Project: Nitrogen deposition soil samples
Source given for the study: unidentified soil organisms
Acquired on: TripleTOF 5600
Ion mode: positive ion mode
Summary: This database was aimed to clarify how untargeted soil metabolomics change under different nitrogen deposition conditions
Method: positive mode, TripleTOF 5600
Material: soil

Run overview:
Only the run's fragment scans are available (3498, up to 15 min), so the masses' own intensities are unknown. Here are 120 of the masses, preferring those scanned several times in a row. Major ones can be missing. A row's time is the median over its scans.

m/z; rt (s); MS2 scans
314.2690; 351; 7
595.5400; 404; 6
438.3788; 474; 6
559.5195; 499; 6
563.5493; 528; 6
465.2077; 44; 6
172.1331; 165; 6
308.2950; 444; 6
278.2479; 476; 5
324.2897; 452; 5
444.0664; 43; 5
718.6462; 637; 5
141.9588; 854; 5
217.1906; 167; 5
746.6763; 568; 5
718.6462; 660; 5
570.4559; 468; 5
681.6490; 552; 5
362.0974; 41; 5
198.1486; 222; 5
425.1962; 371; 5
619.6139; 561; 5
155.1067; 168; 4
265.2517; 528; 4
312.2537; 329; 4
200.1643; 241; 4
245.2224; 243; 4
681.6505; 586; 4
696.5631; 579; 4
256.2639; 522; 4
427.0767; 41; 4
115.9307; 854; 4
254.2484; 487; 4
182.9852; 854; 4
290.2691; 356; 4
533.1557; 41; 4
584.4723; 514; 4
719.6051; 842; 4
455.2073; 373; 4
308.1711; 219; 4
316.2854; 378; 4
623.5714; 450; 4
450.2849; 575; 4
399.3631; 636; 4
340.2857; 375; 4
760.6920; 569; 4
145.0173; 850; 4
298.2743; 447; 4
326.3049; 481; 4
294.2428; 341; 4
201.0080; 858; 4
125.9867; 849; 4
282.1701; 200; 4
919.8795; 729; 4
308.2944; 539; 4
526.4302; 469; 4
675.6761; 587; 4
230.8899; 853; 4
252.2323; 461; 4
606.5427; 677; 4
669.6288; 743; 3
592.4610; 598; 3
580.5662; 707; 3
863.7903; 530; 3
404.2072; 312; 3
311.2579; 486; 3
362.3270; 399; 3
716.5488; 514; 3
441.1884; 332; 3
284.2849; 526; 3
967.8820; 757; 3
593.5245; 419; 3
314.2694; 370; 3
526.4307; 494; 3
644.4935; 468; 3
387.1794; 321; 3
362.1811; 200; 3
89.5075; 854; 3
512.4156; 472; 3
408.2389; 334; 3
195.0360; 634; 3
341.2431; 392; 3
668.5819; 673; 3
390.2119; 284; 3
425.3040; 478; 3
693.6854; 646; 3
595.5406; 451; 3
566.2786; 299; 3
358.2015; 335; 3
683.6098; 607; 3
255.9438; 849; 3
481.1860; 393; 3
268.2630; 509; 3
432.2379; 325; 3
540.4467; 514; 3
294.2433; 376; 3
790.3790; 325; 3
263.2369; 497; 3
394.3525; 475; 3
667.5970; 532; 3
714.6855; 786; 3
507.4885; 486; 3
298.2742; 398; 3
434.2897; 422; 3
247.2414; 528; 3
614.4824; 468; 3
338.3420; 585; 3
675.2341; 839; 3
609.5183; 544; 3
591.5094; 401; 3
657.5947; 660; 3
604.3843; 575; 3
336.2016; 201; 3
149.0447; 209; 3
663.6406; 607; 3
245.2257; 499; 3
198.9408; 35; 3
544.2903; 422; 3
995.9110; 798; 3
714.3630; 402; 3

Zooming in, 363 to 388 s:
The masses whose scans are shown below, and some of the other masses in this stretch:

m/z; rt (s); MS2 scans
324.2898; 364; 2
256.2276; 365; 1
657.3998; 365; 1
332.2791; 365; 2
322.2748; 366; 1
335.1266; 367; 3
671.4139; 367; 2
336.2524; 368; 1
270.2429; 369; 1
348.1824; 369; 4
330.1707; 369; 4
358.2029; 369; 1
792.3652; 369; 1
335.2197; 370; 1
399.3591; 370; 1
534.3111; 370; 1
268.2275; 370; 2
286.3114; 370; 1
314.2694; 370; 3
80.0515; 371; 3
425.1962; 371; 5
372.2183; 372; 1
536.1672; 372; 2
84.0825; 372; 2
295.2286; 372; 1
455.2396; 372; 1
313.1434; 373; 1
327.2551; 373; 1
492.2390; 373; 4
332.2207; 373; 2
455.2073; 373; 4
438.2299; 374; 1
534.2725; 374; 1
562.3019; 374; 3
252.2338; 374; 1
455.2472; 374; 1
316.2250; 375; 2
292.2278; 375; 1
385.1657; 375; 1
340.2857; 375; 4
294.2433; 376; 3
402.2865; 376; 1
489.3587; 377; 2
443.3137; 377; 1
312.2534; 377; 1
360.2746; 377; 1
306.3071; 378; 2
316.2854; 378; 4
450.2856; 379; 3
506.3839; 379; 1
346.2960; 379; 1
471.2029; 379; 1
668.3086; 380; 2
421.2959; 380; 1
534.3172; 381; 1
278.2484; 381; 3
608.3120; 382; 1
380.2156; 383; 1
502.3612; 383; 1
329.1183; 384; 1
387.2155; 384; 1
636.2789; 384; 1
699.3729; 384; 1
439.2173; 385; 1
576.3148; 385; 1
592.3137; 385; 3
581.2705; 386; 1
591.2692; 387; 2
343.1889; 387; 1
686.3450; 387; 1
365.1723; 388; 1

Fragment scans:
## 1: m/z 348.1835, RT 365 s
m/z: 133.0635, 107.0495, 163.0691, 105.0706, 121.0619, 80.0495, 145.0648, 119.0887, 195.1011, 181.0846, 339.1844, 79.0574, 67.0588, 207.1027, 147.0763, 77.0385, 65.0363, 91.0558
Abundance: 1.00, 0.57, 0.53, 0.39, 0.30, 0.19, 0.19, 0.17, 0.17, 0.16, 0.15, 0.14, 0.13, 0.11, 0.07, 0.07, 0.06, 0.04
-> Likely formula C19H22O5 ([M+NH4]+, ion C19H26NO5+).
Ranked candidates for C19H22O5 [M+NH4]+:
- OCC(O)COc1ccc(Cc2ccc(OCC3CO3)cc2)cc1, p=0.09
- OCC(O)COc1ccccc1Cc1ccccc1OCC1CO1, p=0.06
- OCC(O)COc1ccccc1Cc1ccc(OCC2CO2)cc1, p=0.05
- something else, p=0.80
Fragment ions:
- 207.1027 C12H15O3+ (loss of C7H11NO2)
- 195.1011 C11H15O3+ (loss of C8H11NO2)
- 181.0846 C10H13O3+ (loss of C9H13NO2)
- 145.0648 C10H9O+
- 133.0635 C9H9O+
- 107.0495 C7H7O+
- 105.0706 C8H9+
- 77.0385 C6H5+

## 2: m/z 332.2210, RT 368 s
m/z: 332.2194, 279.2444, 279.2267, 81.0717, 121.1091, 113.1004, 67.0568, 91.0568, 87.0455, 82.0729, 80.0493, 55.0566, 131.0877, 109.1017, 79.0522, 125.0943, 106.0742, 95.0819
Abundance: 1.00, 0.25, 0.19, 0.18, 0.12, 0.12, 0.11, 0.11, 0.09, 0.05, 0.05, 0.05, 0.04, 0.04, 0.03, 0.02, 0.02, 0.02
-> The ion is C18H31NNaO3+. Another ion of the same compound would help confirm this.

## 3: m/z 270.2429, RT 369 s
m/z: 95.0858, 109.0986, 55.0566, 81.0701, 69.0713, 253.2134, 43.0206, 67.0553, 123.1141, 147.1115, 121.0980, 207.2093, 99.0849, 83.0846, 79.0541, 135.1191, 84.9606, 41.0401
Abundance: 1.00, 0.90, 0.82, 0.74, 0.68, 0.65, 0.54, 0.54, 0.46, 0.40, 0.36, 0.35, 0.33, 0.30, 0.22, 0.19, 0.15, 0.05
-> The ion is C16H32NO2+. A better scan would help confirm this.

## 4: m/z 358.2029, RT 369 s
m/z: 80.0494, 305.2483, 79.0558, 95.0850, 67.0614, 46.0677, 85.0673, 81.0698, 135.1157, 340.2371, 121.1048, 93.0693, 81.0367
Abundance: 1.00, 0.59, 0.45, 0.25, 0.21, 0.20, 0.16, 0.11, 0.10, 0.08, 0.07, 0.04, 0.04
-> Ion formula probably C21H28NO4+. A better scan would help confirm this.
Fragment ions:
- 135.1157 C10H15+
- 95.0850 C7H11+
- 93.0693 C7H9+
- 81.0698 C6H9+
- 80.0494 C5H6N+
- 79.0558 C6H7+

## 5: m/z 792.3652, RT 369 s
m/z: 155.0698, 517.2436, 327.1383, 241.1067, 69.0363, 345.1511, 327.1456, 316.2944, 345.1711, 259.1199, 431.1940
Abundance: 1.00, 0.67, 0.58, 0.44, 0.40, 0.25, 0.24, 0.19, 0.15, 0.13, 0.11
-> Likely formula C36H54O18 ([M+NH4]+, ion C36H58NO18+). A better scan would help confirm this.
Ranked candidates for C36H54O18 [M+NH4]+:
- CC1CC(=O)OC(C)CC(=O)OC(C)CC(=O)OC(C)CC(=O)OC(C)CC(=O)OC(C)CC(=O)OC(C)CC(=O)OC(C)CC(=O)OC(C)CC(=O)O1 (in silico), p=0.13
- something else, p=0.87
Fragment ions:
- 431.1940 C20H31O10+
- 345.1711 C20H25O5+
- 345.1511 C23H21O3+
- 327.1456 C16H23O7+
- 327.1383 C23H19O2+
- 259.1199 C12H19O6+
- 241.1067 C12H17O5+
- 155.0698 C8H11O3+

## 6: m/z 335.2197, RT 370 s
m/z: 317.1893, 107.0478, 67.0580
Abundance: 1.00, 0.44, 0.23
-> Ion formula probably C18H32NaO4+. Another ion of the same compound would help confirm this.

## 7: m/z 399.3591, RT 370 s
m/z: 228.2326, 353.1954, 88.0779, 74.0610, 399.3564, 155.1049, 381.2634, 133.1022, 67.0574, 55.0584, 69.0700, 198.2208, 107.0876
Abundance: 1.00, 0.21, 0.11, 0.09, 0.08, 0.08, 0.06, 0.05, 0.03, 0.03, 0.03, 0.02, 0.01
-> Likely formula C23H46N2O3 ([M+H]+, ion C23H47N2O3+).
Fragment ions:
- 399.3564 C23H47N2O3+ (precursor)
- 228.2326 C14H30NO+ (loss of C9H17NO2)
- 133.1022 C10H13+
- 74.0610 C3H8NO+

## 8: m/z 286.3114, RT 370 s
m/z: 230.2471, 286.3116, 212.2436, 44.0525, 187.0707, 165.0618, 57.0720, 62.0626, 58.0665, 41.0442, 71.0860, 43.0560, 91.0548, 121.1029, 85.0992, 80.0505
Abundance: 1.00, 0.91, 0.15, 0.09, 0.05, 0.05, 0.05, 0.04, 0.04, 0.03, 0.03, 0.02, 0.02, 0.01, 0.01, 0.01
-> Likely formula C18H39NO ([M+H]+, ion C18H40NO+).
Fragment ions:
- 286.3116 C18H40NO+ (precursor)
- 230.2471 C14H32NO+ (loss of C4H8)

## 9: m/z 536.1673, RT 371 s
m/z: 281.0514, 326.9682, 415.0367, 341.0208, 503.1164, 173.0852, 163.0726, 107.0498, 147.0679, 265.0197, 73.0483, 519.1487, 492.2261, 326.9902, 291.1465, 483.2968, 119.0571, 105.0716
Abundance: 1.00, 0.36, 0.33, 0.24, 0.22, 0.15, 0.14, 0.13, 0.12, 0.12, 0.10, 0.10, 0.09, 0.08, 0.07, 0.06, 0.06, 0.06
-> Reads as siloxane background ion.

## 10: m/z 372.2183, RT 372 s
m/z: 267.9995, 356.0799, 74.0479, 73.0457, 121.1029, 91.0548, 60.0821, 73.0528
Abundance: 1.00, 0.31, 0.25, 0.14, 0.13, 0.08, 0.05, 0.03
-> The ion is C22H30NO4+. Another ion of the same compound would help confirm this. Some main peaks are unassigned, so the spectrum may be mixed.

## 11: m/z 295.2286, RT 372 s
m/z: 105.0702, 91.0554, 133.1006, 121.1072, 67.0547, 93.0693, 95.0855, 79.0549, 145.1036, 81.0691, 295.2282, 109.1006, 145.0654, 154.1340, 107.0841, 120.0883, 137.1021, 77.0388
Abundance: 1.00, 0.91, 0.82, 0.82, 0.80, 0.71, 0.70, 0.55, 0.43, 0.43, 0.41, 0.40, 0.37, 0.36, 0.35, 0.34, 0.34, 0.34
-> Ion formula probably C18H31O3+.
Fragment ions:
- 295.2282 C18H31O3+ (precursor)
- 145.0654 C10H9O+
- 133.1006 C10H13+ (loss of C8H18O3)
- 109.1006 C8H13+ (loss of C10H18O3)
- 107.0841 C8H11+ (loss of C10H20O3)
- 105.0702 C8H9+ (loss of C10H22O3)
- 95.0855 C7H11+
- 93.0693 C7H9+
- 91.0554 C7H7+
- 81.0691 C6H9+
- 79.0549 C6H7+
- 77.0388 C6H5+
- 67.0547 C5H7+

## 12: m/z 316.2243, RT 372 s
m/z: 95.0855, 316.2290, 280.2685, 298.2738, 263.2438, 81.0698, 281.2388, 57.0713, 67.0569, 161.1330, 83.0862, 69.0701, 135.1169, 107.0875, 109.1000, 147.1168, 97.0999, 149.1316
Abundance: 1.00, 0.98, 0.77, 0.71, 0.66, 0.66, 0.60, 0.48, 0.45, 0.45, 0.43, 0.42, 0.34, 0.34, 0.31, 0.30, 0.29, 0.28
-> The ion is C18H31NNaO2+. Another ion of the same compound would help confirm this.
Fragment ions:
- 161.1330 C12H17+ (loss of C6H14NNaO2)
- 147.1168 C11H15+ (loss of C7H16NNaO2)
- 135.1169 C10H15+ (loss of C8H16NNaO2)
- 97.0999 C7H13+
- 95.0855 C7H11+
- 83.0862 C6H11+
- 81.0698 C6H9+
- 69.0701 C5H9+
- 57.0713 C4H9+

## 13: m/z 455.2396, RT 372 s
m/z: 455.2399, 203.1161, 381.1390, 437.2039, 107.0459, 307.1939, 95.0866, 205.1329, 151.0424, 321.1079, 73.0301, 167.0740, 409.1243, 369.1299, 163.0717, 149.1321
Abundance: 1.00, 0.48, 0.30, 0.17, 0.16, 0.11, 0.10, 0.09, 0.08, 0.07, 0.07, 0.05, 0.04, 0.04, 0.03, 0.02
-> The ion is C25H36NaO6+. Another ion of the same compound would help confirm this.

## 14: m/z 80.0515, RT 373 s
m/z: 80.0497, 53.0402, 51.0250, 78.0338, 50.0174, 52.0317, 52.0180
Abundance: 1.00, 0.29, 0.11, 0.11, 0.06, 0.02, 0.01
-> The ion is C5H6N+. Likely class: Pyridines and derivatives.
Fragment ions:
- 80.0497 C5H6N+ (precursor)
- 53.0402 C4H5+ (loss of HCN)

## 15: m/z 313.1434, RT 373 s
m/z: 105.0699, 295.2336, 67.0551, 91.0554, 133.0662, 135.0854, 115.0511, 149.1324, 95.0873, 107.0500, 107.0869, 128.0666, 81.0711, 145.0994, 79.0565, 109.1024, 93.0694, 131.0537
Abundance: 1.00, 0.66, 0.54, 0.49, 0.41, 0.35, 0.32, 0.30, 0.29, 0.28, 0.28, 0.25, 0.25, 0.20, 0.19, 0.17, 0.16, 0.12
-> Likely formula C19H20O4 ([M+H]+, ion C19H21O4+).
Fragment ions:
- 149.1324 C11H17+ (loss of C8H4O4)
- 133.0662 C9H9O+ (loss of C10H12O3)
- 109.1024 C8H13+
- 107.0869 C8H11+
- 107.0500 C7H7O+
- 105.0699 C8H9+
- 95.0873 C7H11+
- 93.0694 C7H9+
- 91.0554 C7H7+
- 81.0711 C6H9+
- 67.0551 C5H7+

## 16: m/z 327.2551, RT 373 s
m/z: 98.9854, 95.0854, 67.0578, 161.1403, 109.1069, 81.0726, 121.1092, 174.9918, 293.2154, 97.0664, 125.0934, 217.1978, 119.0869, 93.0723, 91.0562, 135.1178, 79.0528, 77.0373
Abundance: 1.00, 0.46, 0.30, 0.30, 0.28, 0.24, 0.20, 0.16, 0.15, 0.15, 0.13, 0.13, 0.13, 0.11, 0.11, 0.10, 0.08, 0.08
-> The ion is C19H35O4+. A better scan would help confirm this. Some main peaks are unassigned, so the spectrum may be mixed.

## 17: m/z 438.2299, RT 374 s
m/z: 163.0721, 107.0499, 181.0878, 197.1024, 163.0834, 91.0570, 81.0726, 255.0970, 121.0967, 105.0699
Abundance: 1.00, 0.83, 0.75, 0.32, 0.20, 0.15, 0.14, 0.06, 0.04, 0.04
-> Ion formula probably C26H32NO5+. A better scan would help confirm this.
Fragment ions:
- 181.0878 C10H13O3+
- 107.0499 C7H7O+

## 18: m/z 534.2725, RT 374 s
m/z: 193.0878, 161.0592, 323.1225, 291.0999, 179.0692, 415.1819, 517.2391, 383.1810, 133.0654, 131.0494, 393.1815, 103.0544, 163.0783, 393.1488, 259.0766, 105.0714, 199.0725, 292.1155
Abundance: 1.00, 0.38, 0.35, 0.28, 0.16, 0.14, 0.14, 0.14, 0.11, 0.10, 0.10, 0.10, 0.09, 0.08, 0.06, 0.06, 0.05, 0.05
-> The ion is C28H40NO9+. Likely class: Phenols.
Fragment ions:
- 517.2391 C28H37O9+ (loss of NH3)
- 291.0999 C19H15O3+
- 259.0766 C18H11O2+
- 193.0878 C11H13O3+
- 179.0692 C10H11O3+
- 161.0592 C10H9O2+
- 133.0654 C9H9O+
- 131.0494 C9H7O+
- 105.0714 C8H9+
- 103.0544 C8H7+

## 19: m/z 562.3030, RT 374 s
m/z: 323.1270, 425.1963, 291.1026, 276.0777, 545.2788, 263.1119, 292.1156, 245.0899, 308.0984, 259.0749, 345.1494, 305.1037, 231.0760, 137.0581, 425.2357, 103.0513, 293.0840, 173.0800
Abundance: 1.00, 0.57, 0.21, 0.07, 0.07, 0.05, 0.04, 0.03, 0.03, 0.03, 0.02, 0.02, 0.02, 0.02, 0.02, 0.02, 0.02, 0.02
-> Ion formula probably C30H44NO9+. Some main peaks are unassigned, so the spectrum may be mixed.

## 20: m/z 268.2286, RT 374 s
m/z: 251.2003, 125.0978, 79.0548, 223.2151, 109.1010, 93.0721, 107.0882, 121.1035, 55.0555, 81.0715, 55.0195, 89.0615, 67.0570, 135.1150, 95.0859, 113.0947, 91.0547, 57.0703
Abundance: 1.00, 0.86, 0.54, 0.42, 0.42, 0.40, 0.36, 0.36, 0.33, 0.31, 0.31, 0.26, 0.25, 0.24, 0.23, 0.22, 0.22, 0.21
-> The ion is C16H30NO2+.
Fragment ions:
- 251.2003 C16H27O2+ (loss of NH3)
- 125.0978 C8H13O+ (loss of C8H17NO)
- 113.0947 C7H13O+ (loss of C9H17NO)
- 109.1010 C8H13+ (loss of C8H17NO2)
- 95.0859 C7H11+ (loss of C9H19NO2)
- 91.0547 C7H7+
- 81.0715 C6H9+ (loss of C10H21NO2)
- 79.0548 C6H7+ (loss of C10H23NO2)
- 57.0703 C4H9+
- 55.0555 C4H7+
- 55.0195 C3H3O+

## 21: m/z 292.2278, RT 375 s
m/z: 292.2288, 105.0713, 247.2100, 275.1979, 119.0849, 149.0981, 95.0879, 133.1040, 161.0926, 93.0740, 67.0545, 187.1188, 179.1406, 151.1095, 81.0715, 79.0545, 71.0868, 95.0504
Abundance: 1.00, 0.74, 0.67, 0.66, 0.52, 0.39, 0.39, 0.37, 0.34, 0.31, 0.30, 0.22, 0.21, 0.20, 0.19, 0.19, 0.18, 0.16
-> The ion is C18H30NO2+.

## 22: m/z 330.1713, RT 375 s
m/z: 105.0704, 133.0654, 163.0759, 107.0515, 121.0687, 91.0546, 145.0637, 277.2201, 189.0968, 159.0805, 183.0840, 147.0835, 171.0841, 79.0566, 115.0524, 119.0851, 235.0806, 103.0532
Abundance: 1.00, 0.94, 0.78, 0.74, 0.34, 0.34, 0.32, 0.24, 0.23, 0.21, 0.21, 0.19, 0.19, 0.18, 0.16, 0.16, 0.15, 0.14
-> Tentatively c1cc(OCC2CO2)ccc1Cc1ccc(OCC2CO2)cc1 or a related isomer (C19H20O4, [M+NH4]+). Likely class: Benzene and substituted derivatives.
Ranked candidates for C19H20O4 [M+NH4]+:
- c1cc(OCC2CO2)ccc1Cc1ccc(OCC2CO2)cc1, p=0.29
- c1ccc(OCC2CO2)c(Cc2ccccc2OCC2CO2)c1, p=0.12
- c1ccc(OCC2CO2)c(Cc2ccc(OCC3CO3)cc2)c1, p=0.07
- something else, p=0.52
Fragment ions:
- 163.0759 C10H11O2+ (loss of C9H13NO2)
- 159.0805 C11H11O+ (loss of C8H13NO3)
- 145.0637 C10H9O+ (loss of C9H15NO3)
- 133.0654 C9H9O+ (loss of C10H15NO3)
- 119.0851 C9H11+
- 105.0704 C8H9+
- 103.0532 C8H7+
- 91.0546 C7H7+

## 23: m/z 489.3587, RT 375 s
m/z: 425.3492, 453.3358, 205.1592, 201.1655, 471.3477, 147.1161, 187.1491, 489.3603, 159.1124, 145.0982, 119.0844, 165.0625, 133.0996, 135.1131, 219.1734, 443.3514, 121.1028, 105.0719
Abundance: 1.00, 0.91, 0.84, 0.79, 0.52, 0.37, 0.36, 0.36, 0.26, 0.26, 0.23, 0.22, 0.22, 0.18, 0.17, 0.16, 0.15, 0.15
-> The ion is C30H49O5+.
Fragment ions:
- 489.3603 C30H49O5+ (precursor)
- 471.3477 C30H47O4+ (loss of H2O)
- 453.3358 C30H45O3+ (loss of 2 H2O)
- 443.3514 C29H47O3+ (loss of CH2O2)
- 219.1734 C15H23O+
- 205.1592 C14H21O+
- 201.1655 C15H21+
- 187.1491 C14H19+
- 147.1161 C11H15+
- 121.1028 C9H13+
- 119.0844 C9H11+

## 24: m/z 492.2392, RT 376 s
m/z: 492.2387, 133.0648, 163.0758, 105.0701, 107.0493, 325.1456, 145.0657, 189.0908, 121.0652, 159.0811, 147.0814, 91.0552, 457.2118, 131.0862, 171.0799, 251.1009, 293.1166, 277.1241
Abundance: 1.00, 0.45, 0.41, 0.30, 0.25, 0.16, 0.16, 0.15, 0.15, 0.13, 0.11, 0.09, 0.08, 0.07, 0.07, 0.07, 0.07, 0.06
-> Likely formula C29H30O6 ([M+NH4]+, ion C29H34NO6+).
Ranked candidates for C29H30O6 [M+NH4]+:
- c1ccc(OCC2CO2)c(Cc2cccc(Cc3ccccc3OCC3CO3)c2OCC2CO2)c1, p=0.09
- CC(c1ccc(OCC2CO2)cc1)(c1ccc(OCC2CO2)cc1)c1ccc(OCC2CO2)cc1, p=0.06
- c1cc(OCC2CO2)ccc1Cc1ccc(Cc2ccc(OCC3CO3)cc2)c(OCC2CO2)c1, p=0.04
- something else, p=0.81
Fragment ions:
- 492.2387 C29H34NO6+ (precursor)
- 325.1456 C20H21O4+ (loss of C9H13NO2)
- 293.1166 C19H17O3+ (loss of C10H17NO3)
- 277.1241 C19H17O2+
- 189.0908 C12H13O2+
- 171.0799 C12H11O+
- 163.0758 C10H11O2+
- 159.0811 C11H11O+
- 147.0814 C10H11O+
- 145.0657 C10H9O+
- 133.0648 C9H9O+
- 131.0862 C10H11+
- 121.0652 C8H9O+
- 107.0493 C7H7O+
- 105.0701 C8H9+
- 91.0552 C7H7+

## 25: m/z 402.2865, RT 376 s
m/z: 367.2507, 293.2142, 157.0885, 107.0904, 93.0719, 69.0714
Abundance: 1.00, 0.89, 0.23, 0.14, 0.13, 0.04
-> The ion is C21H40NO6+.
Fragment ions:
- 367.2507 C21H35O5+ (loss of H2O + NH3)
- 293.2142 C18H29O3+

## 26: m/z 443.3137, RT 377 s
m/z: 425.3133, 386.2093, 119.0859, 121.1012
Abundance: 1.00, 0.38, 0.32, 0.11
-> Ion formula probably C23H43N2O6+. Another ion of the same compound would help confirm this.

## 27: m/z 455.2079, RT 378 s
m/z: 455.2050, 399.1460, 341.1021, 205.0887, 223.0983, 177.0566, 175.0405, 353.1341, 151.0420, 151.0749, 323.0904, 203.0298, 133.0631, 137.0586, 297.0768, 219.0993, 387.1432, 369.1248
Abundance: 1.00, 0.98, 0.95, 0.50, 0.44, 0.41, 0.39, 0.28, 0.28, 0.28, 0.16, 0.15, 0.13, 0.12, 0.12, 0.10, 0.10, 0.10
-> Likely formula C26H30O7 ([M+H]+, ion C26H31O7+).
Fragment ions:
- 455.2050 C26H31O7+ (precursor)
- 399.1460 C22H23O7+ (loss of C4H8)
- 387.1432 C21H23O7+ (loss of C5H8)
- 341.1021 C19H17O6+ (loss of C7H14O)
- 323.0904 C19H15O5+ (loss of C7H16O2)
- 297.0768 C17H13O5+ (loss of C9H18O2)
- 223.0983 C12H15O4+
- 177.0566 C10H9O3+
- 175.0405 C10H7O3+
- 151.0749 C9H11O2+
- 137.0586 C8H9O2+

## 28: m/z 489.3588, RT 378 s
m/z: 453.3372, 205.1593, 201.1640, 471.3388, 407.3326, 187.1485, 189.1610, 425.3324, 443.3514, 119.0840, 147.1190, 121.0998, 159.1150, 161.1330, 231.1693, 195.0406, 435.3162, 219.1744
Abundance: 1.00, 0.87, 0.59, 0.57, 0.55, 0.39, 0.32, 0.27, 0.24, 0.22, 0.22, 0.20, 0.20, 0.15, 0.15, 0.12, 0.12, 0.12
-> Likely formula C30H48O5 ([M+H]+, ion C30H49O5+). Likely class: Prenol lipids.
Fragment ions:
- 453.3372 C30H45O3+ (loss of 2 H2O)
- 443.3514 C29H47O3+ (loss of CH2O2)
- 407.3326 C29H43O+
- 219.1744 C15H23O+
- 205.1593 C14H21O+
- 201.1640 C15H21+
- 187.1485 C14H19+
- 161.1330 C12H17+
- 121.0998 C9H13+

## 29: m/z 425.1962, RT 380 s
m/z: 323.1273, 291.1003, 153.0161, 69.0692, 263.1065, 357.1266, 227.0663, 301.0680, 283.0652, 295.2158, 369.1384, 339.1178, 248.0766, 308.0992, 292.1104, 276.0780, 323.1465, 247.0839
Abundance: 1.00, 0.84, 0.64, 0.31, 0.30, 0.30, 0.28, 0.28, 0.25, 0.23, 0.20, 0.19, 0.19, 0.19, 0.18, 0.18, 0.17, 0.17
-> Ion formula probably C25H29O6+.
Ranked candidates for C25H28O6 [M+H]+:
- Sigmoidin A, CC(C)=CCc1cc(C2CC(=O)c3c(O)cc(O)cc3O2)c(CC=C(C)C)c(O)c1O, p=0.10
- something else, p=0.90
Fragment ions:
- 323.1273 C20H19O4+ (loss of C5H10O2)
- 291.1003 C19H15O3+ (loss of C6H14O3)
- 263.1065 C18H15O2+ (loss of C7H14O4)
- 69.0692 C5H9+

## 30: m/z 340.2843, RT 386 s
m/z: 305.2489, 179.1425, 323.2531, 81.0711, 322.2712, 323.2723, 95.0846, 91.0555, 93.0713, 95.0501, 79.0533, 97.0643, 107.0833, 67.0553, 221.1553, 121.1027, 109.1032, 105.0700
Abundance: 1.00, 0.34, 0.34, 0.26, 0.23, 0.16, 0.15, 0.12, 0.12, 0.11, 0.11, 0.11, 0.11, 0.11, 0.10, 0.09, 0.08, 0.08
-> The ion is C20H38NO3+.
Fragment ions:
- 322.2712 C20H36NO2+ (loss of H2O)
- 305.2489 C20H33O2+ (loss of H2O + NH3)
- 179.1425 C12H19O+ (loss of C8H19NO2)
- 121.1027 C9H13+
- 105.0700 C8H9+
- 97.0643 C6H9O+
- 95.0846 C7H11+
- 95.0501 C6H7O+
- 93.0713 C7H9+
- 91.0555 C7H7+
- 81.0711 C6H9+
- 79.0533 C6H7+
- 67.0553 C5H7+

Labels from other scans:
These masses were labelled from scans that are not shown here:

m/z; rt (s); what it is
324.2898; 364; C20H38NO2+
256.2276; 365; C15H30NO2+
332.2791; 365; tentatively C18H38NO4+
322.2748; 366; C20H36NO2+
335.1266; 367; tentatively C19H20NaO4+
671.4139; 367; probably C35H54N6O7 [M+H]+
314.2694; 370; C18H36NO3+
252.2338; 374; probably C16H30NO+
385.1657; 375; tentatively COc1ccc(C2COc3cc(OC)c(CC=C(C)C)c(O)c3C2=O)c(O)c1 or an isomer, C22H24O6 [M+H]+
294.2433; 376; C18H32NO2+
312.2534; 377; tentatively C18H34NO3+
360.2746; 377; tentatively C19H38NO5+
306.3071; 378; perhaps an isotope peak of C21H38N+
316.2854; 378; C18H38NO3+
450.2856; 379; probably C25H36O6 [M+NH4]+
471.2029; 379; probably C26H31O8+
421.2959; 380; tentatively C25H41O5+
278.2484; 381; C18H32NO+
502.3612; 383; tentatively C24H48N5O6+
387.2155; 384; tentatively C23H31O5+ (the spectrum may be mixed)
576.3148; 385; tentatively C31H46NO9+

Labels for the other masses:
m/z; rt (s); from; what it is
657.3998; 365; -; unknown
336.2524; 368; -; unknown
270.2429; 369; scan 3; probably C16H32NO2+
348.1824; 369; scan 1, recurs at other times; probably C19H22O5 [M+NH4]+ (perhaps background, or a peak's tail)
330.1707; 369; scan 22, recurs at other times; tentatively c1cc(OCC2CO2)ccc1Cc1ccc(OCC2CO2)cc1 or an isomer, C19H20O4 [M+NH4]+, usually a lab contaminant (perhaps background, or a peak's tail)
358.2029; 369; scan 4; tentatively C21H28NO4+
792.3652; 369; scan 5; probably C36H54O18 [M+NH4]+
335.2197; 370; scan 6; tentatively C18H32NaO4+
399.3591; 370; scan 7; probably C23H46N2O3 [M+H]+
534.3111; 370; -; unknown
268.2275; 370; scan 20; C16H30NO2+
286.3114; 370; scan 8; probably C18H39NO [M+H]+
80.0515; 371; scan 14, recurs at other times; C5H6N+ (perhaps background, or a peak's tail)
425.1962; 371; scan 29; tentatively C25H29O6+
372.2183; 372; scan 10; probably C22H30NO4+ (the spectrum may be mixed)
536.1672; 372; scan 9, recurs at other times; probably a siloxane background ion (perhaps background, or a peak's tail)
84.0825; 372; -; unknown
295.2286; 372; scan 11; tentatively C18H31O3+
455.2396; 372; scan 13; probably C25H36NaO6+
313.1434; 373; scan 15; probably C19H20O4 [M+H]+
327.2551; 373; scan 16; probably C19H35O4+ (the spectrum may be mixed)
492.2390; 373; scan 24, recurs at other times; probably C29H30O6 [M+NH4]+ (perhaps background, or a peak's tail)
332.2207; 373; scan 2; probably C18H31NNaO3+
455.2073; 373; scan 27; probably C26H30O7 [M+H]+
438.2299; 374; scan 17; tentatively C26H32NO5+
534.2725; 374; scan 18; C28H40NO9+
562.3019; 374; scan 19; tentatively C30H44NO9+ (the spectrum may be mixed)
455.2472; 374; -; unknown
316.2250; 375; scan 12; probably C18H31NNaO2+
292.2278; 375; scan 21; probably C18H30NO2+
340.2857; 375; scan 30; C20H38NO3+
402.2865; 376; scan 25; C21H40NO6+
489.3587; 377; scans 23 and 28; probably C30H48O5 [M+H]+
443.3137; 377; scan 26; tentatively C23H43N2O6+
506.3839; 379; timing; probably [M+NH4]+ of the molecule that gives 489.3587 (C30H48O5)
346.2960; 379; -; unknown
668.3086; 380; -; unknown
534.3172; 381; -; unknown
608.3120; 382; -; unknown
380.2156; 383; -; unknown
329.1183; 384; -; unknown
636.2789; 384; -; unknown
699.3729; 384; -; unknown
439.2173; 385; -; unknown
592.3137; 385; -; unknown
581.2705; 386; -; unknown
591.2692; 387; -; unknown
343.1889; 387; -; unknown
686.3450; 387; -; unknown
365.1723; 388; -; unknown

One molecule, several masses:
- At 377 s, 2 masses probably come from one molecule, C30H48O5: 489.3587 [M+H]+ and 506.3839 [M+NH4]+.